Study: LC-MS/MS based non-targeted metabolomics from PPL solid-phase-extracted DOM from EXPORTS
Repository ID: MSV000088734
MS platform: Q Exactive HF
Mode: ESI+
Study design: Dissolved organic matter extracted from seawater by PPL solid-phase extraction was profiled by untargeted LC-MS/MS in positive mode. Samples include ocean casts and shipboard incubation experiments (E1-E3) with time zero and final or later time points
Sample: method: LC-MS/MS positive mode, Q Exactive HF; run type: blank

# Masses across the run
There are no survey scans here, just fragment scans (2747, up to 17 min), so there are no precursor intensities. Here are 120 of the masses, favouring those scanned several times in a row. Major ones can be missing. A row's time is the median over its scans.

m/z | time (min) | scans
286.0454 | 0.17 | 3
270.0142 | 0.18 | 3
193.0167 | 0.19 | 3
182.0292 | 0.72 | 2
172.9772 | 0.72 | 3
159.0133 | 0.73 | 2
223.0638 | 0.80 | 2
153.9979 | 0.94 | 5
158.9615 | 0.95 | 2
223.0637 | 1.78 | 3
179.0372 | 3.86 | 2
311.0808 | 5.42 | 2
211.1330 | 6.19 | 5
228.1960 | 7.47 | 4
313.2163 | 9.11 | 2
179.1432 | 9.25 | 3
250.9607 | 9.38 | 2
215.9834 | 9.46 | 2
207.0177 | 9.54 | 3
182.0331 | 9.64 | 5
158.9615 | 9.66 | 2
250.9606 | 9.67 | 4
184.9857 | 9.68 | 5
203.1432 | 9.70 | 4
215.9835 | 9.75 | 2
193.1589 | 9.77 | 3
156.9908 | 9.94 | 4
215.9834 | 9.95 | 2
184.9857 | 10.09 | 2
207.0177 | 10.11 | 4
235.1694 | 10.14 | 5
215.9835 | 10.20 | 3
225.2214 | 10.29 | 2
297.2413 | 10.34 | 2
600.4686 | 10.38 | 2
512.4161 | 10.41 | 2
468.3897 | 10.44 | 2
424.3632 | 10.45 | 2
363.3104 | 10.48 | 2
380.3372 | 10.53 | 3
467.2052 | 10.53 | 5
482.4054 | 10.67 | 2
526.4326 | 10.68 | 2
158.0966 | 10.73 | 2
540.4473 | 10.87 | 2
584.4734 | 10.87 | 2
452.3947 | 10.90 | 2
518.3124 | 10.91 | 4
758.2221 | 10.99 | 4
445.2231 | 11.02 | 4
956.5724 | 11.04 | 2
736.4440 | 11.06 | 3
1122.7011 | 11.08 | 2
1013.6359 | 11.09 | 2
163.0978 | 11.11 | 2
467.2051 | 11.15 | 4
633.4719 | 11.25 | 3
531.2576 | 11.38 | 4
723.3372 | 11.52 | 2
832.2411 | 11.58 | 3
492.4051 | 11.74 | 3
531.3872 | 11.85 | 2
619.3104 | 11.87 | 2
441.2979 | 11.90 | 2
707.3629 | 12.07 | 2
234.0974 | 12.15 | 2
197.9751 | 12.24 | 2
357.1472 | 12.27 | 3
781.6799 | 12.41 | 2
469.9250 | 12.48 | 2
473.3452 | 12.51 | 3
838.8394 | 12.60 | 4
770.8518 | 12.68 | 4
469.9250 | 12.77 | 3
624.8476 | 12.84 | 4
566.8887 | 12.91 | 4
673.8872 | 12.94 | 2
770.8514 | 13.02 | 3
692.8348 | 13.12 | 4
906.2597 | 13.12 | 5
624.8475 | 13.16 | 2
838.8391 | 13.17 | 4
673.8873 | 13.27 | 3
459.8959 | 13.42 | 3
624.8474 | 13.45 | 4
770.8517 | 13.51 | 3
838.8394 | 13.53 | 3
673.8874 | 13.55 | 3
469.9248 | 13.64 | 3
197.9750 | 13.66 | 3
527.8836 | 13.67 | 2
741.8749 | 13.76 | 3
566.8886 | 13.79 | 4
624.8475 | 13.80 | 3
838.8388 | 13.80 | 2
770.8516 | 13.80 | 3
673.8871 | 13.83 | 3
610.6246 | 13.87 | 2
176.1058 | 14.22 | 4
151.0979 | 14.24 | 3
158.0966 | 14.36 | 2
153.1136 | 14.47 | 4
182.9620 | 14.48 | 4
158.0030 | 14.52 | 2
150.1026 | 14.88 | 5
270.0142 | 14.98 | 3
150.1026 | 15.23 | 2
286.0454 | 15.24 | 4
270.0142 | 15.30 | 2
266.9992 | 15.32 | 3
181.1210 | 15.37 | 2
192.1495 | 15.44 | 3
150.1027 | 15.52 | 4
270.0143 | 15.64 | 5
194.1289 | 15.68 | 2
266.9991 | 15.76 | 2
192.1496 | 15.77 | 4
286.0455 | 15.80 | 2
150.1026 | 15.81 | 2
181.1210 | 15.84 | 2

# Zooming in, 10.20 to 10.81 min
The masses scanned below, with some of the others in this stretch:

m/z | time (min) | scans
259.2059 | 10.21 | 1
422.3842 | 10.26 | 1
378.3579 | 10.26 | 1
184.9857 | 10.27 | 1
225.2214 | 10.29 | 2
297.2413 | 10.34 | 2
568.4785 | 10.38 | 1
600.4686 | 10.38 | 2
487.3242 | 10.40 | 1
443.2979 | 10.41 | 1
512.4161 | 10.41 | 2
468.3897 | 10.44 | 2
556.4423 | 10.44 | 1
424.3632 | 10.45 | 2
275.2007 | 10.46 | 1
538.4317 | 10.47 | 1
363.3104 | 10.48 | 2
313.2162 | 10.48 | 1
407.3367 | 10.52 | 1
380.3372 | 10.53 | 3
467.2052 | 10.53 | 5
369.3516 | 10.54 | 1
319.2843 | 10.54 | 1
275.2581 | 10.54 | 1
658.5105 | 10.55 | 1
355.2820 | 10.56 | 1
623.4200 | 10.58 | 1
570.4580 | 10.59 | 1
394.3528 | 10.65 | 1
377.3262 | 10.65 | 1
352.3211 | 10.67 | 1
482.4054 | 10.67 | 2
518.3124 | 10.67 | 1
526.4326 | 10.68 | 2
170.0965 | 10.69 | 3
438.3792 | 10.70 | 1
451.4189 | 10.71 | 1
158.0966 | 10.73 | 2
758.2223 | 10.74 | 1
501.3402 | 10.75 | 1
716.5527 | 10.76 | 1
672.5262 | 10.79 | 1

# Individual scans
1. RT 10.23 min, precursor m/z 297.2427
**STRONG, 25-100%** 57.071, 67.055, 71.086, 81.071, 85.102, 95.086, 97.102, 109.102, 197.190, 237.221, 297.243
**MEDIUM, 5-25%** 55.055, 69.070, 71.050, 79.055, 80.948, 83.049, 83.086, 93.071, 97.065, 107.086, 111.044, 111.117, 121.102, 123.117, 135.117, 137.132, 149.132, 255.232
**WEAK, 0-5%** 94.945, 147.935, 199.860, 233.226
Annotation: The ion is C18H33O3+.
Peak formulas, by exact mass:
  297.243: C18H33O3+ (precursor)
  237.221: C16H29O+ loss of C2H4O2
  197.190: C13H25O+
  149.132: C11H17+
  137.132: C10H17+
  135.117: C10H15+
  123.117: C9H15+
  121.102: C9H13+
  111.117: C8H15+
  111.044: C6H7O2+
  109.102: C8H13+
  107.086: C8H11+
  97.102: C7H13+
  97.065: C6H9O+
  95.086: C7H11+
  93.071: C7H9+
  85.102: C6H13+
  83.086: C6H11+
  83.049: C5H7O+
  81.071: C6H9+
  79.055: C6H7+
  71.086: C5H11+
  71.050: C4H7O+
  69.070: C5H9+
  67.055: C5H7+
  57.071: C4H9+
  55.055: C4H7+

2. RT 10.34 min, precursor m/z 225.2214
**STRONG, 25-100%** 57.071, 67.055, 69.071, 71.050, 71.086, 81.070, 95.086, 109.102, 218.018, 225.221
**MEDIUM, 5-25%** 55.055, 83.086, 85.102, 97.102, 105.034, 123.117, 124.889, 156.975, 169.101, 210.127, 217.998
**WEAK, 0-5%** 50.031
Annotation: The ion is C15H29O+.
Peak formulas, by exact mass:
  225.221: C15H29O+ (precursor)
  123.117: C9H15+
  109.102: C8H13+
  97.102: C7H13+
  95.086: C7H11+
  85.102: C6H13+
  83.086: C6H11+
  81.070: C6H9+
  71.086: C5H11+
  71.050: C4H7O+
  69.071: C5H9+
  67.055: C5H7+
  57.071: C4H9+
  55.055: C4H7+
Structure candidates, most likely first:
  pentadec-2-en-4-one, CC=CC(=O)CCCCCCCCCCC as [M+H]+: 0.08
  2-hydroxypentadecan-4-one, CCCCCCCCCCCC(=O)CC(C)O as [M+H-H2O]+: 0.04
  1-hydroxypentadecan-4-one, CCCCCCCCCCCC(=O)CCCO as [M+H-H2O]+: 0.03
  pentadec-3-en-2-one, CCCCCCCCCCCC=CC(C)=O as [M+H]+: 0.03
  other: 0.82

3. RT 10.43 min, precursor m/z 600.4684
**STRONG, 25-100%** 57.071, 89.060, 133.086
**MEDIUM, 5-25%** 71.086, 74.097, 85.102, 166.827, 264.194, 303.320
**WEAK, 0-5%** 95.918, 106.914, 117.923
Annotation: The ion is C30H66NO10+. Likely class: Organooxygen compounds.
Peak formulas, by exact mass:
  133.086: C6H13O3+
  89.060: C4H9O2+
  85.102: C6H13+
  71.086: C5H11+
  57.071: C4H9+

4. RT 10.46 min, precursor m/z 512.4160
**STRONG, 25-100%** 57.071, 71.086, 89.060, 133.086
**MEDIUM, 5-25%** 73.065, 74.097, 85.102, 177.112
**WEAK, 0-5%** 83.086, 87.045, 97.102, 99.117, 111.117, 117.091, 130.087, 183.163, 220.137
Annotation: The ion is C26H58NO8+.
Peak formulas, by exact mass:
  177.112: C8H17O4+
  133.086: C6H13O3+
  89.060: C4H9O2+
  87.045: C4H7O2+
  85.102: C6H13+
  73.065: C4H9O+
  71.086: C5H11+
  57.071: C4H9+

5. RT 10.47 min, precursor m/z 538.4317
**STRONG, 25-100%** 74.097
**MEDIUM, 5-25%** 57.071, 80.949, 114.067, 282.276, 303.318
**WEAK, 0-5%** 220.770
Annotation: Tentative composition C28H60NO8+. This ion alone may not settle the call.
Peak formulas, by exact mass:
  74.097: C4H12N+
  57.071: C4H9+

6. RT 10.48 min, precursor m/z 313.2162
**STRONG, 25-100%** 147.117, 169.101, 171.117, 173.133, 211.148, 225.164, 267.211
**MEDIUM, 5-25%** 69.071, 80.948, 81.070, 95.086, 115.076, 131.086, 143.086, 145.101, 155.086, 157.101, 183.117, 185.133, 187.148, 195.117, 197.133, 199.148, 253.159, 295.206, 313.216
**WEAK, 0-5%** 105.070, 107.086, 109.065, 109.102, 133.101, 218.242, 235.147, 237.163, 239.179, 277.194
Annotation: The ion is C21H29O2+.
Peak formulas, by exact mass:
  313.216: C21H29O2+ (precursor)
  295.206: C21H27O+ loss of H2O
  267.211: C20H27+ loss of CH2O2
  225.164: C17H21+ loss of C4H8O2
  211.148: C16H19+
  197.133: C15H17+
  195.117: C15H15+
  187.148: C14H19+
  185.133: C14H17+
  183.117: C14H15+
  173.133: C13H17+
  171.117: C13H15+
  169.101: C13H13+
  157.101: C12H13+
  155.086: C12H11+
  147.117: C11H15+
  145.101: C11H13+
  143.086: C11H11+
  131.086: C10H11+
  115.076: C6H11O2+
  109.065: C7H9O+
  105.070: C8H9+
  95.086: C7H11+
  81.070: C6H9+
  69.071: C5H9+

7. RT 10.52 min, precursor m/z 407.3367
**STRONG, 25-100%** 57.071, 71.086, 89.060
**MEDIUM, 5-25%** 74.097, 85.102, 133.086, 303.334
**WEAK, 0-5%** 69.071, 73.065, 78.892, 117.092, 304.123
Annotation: Likely Laureth-5, CCCCCCCCCCCCOCCOCCOCCOCCOCCO or a close isomer (C22H46O6, [M+H]+). Likely class: Organooxygen compounds.
Peak formulas, by exact mass:
  85.102: C6H13+
  73.065: C4H9O+
  71.086: C5H11+
  57.071: C4H9+

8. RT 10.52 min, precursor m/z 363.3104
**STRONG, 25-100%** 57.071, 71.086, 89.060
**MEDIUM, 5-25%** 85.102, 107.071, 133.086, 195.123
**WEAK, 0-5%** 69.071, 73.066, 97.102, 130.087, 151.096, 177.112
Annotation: Putatively 3,6,9,12-Tetraoxatetracosan-1-ol (C20H42O5, [M+H]+): CCCCCCCCCCCCOCCOCCOCCOCCO Branching and double-bond position are not determined by this spectrum.
Peak formulas, by exact mass:
  195.123: C8H19O5+
  151.096: C6H15O4+
  107.071: C4H11O3+
  97.102: C7H13+
  85.102: C6H13+
  73.066: C4H9O+
  71.086: C5H11+
  69.071: C5H9+
  57.071: C4H9+

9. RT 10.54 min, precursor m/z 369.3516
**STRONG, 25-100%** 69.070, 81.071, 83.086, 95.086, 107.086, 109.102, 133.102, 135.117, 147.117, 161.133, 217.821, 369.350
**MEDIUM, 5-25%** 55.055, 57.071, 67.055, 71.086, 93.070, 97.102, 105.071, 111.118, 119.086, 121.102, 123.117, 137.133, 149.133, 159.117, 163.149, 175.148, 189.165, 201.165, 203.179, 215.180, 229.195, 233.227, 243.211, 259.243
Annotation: Formula: undetermined. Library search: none.

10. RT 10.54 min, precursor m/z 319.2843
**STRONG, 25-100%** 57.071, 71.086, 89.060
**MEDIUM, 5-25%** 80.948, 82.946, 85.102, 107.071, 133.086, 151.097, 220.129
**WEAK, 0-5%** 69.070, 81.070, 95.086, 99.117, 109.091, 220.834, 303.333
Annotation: Triethylene Glycol Monododecyl Ether, C18H38O4, [M+H]+, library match (level 2). SMILES C(CCCC)CCCCCCCOCCOCCOCCO The spectrum does not place double bonds or branches.
Peak formulas, by exact mass:
  151.097: C6H15O4+
  107.071: C4H11O3+
  99.117: C7H15+
  85.102: C6H13+
  71.086: C5H11+
  57.071: C4H9+

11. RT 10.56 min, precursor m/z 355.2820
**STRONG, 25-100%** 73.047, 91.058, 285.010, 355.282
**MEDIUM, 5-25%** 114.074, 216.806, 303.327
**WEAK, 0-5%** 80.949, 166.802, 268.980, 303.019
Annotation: Likely siloxane background ion. A better scan would help confirm this.

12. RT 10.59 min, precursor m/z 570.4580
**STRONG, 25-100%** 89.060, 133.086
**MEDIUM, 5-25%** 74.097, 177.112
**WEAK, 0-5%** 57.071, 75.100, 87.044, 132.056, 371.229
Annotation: Tentative composition C29H64NO9+. Likely class: Organooxygen compounds.
Peak formulas, by exact mass:
  177.112: C8H17O4+
  133.086: C6H13O3+
  89.060: C4H9O2+
  87.044: C4H7O2+

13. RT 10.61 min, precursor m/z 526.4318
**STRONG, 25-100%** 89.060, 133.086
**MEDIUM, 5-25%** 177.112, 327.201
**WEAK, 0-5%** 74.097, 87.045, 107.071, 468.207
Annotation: Likely formula C27H56O8 ([M+NH4]+, ion C27H60NO8+). Likely class: Organooxygen compounds.
Structure candidates for C27H56O8 [M+NH4]+, most likely first:
  CCCCCCCCCCCCCOCCOCCOCCOCCOCCOCCOCCO: 0.19
  CCCCCCCCCCCC(C)OCCOCCOCCOCCOCCOCCOCCO (in silico): 0.10
  other: 0.71

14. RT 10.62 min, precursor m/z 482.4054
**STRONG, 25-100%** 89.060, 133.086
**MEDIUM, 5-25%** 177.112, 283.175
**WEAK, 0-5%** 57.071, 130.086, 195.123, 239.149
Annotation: Likely formula C25H52O7 ([M+NH4]+, ion C25H56NO7+). Likely class: Organooxygen compounds.
Peak formulas, by exact mass:
  283.175: C12H27O7+
Structure candidates for C25H52O7 [M+NH4]+, most likely first:
  CCCCCCCCCCCCCOCCOCCOCCOCCOCCOCCO: 0.27
  CCCCCCCCCCCC(C)OCCOCCOCCOCCOCCOCCO (in silico): 0.08
  other: 0.65

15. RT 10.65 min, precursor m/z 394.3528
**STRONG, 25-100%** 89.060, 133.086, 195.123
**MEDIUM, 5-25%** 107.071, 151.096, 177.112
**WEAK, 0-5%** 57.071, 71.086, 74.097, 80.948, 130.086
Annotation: Likely formula C21H44O5 ([M+NH4]+, ion C21H48NO5+).
Peak formulas, by exact mass:
  195.123: C8H19O5+
  151.096: C6H15O4+
  107.071: C4H11O3+
Structure candidates for C21H44O5 [M+NH4]+, most likely first:
  2-[2-[2-(2-tridecoxyethoxy)ethoxy]ethoxy]ethanol, CCCCCCCCCCCCCOCCOCCOCCOCCO: 0.13
  2-[2-[2-(2-tridecan-7-yloxyethoxy)ethoxy]ethoxy]ethanol, CCCCCCC(CCCCCC)OCCOCCOCCOCCO: 0.06
  CCCCCCCCCCCC(C)OCCOCCOCCOCCO (in silico): 0.04
  other: 0.77

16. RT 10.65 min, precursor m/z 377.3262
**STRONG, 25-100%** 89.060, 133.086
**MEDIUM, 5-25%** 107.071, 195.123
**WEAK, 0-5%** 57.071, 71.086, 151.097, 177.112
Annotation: Comes out with scan 15, and the two masses fit one molecule, C21H44O5, as [M+NH4]+ there and [M+H]+ here. [M+H]+ of C21H44O5; a weak lead is 2-[2-[2-(2-tridecoxyethoxy)ethoxy]ethoxy]ethanol, CCCCCCCCCCCCCOCCOCCOCCOCCO or something close to it. Likely class: Organooxygen compounds.
Peak formulas, by exact mass:
  195.123: C8H19O5+
  151.097: C6H15O4+
  107.071: C4H11O3+

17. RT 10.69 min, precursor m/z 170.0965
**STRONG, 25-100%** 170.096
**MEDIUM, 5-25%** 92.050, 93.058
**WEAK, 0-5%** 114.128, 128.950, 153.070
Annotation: The ion is C12H12N+. Likely class: Benzene and substituted derivatives.
Peak formulas, by exact mass:
  170.096: C12H12N+ (precursor)
  93.058: C6H7N+•
  92.050: C6H6N+ loss of C6H6

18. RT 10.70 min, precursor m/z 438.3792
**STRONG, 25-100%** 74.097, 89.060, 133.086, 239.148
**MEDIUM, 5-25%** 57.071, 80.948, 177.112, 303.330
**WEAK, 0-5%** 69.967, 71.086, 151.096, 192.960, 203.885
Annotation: The ion is C23H52NO6+. Likely class: Organooxygen compounds.
Peak formulas, by exact mass:
  71.086: C5H11+
  57.071: C4H9+

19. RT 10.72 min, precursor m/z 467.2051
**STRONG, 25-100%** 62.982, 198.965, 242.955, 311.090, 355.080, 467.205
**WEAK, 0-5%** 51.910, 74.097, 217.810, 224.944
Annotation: Formula candidates: C20H36O10P+, score 0.12. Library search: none.

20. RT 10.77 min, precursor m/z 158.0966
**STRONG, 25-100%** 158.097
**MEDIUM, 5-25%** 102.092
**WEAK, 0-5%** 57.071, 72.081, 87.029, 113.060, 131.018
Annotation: Formula: undetermined. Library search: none.

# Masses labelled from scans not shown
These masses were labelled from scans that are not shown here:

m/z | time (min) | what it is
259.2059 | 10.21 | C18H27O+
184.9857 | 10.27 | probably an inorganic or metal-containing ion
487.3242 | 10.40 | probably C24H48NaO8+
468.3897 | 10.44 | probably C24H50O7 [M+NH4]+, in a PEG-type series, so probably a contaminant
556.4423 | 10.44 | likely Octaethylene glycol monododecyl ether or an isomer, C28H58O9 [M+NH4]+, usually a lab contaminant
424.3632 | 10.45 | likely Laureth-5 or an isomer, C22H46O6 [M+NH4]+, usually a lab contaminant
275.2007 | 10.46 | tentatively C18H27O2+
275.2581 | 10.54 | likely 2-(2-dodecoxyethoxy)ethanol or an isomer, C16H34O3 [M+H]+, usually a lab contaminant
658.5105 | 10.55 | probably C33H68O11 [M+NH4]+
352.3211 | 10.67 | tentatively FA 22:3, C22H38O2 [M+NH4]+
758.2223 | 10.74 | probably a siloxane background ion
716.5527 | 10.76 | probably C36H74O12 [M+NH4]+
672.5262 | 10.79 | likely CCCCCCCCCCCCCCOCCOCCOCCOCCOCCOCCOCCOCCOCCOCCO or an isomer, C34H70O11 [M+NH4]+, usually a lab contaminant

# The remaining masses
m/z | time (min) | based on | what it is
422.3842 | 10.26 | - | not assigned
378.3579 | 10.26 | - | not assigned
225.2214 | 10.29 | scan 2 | C15H29O+
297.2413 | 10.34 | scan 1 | C18H33O3+
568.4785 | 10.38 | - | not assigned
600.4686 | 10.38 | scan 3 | C30H66NO10+, in a PEG-type series, so probably a contaminant
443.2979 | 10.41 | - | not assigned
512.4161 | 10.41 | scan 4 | C26H58NO8+, in a PEG-type series, so probably a contaminant
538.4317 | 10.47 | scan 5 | tentatively C28H60NO8+
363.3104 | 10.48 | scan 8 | putatively 3,6,9,12-Tetraoxatetracosan-1-ol or an isomer, C20H42O5 [M+H]+, usually a lab contaminant
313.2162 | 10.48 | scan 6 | C21H29O2+
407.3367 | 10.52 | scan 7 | likely Laureth-5 or an isomer, C22H46O6 [M+H]+, usually a lab contaminant
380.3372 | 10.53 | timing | probably [M+NH4]+ of the molecule that gives 363.3104 (putatively 3,6,9,12-Tetraoxatetracosan-1-ol or an isomer), usually a lab contaminant
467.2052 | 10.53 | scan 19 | not assigned
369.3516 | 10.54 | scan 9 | not assigned
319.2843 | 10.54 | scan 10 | putatively Triethylene Glycol Monododecyl Ether or an isomer, C18H38O4 [M+H]+, usually a lab contaminant
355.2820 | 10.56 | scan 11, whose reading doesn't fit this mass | not assigned
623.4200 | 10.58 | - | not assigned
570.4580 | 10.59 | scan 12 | tentatively C29H64NO9+, in a PEG-type series, so probably a contaminant
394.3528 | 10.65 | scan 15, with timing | probably [M+NH4]+ of the molecule that gives 377.3262 (C21H44O5), usually a lab contaminant
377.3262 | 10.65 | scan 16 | tentatively 2-[2-[2-(2-tridecoxyethoxy)ethoxy]ethoxy]ethanol or an isomer, C21H44O5 [M+H]+, usually a lab contaminant
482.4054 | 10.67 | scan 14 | probably C25H52O7 [M+NH4]+, in a PEG-type series, so probably a contaminant
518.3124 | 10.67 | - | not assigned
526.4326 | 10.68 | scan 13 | probably C27H56O8 [M+NH4]+, in a PEG-type series, so probably a contaminant
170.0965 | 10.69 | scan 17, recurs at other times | C12H12N+ (perhaps background, or a peak's tail)
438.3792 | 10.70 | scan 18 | C23H52NO6+, in a PEG-type series, so probably a contaminant
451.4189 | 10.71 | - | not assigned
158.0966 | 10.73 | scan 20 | not assigned
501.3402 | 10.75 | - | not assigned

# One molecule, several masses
- At 10.48 min, 2 masses probably come from one molecule, putatively 3,6,9,12-Tetraoxatetracosan-1-ol or an isomer (C20H42O5), usually a lab contaminant: 363.3104 [M+H]+ and 380.3372 [M+NH4]+.
- At 10.65 min, 2 masses probably come from one molecule, tentatively 2-[2-[2-(2-tridecoxyethoxy)ethoxy]ethoxy]ethanol or an isomer (C21H44O5), usually a lab contaminant: 377.3262 [M+H]+ and 394.3528 [M+NH4]+.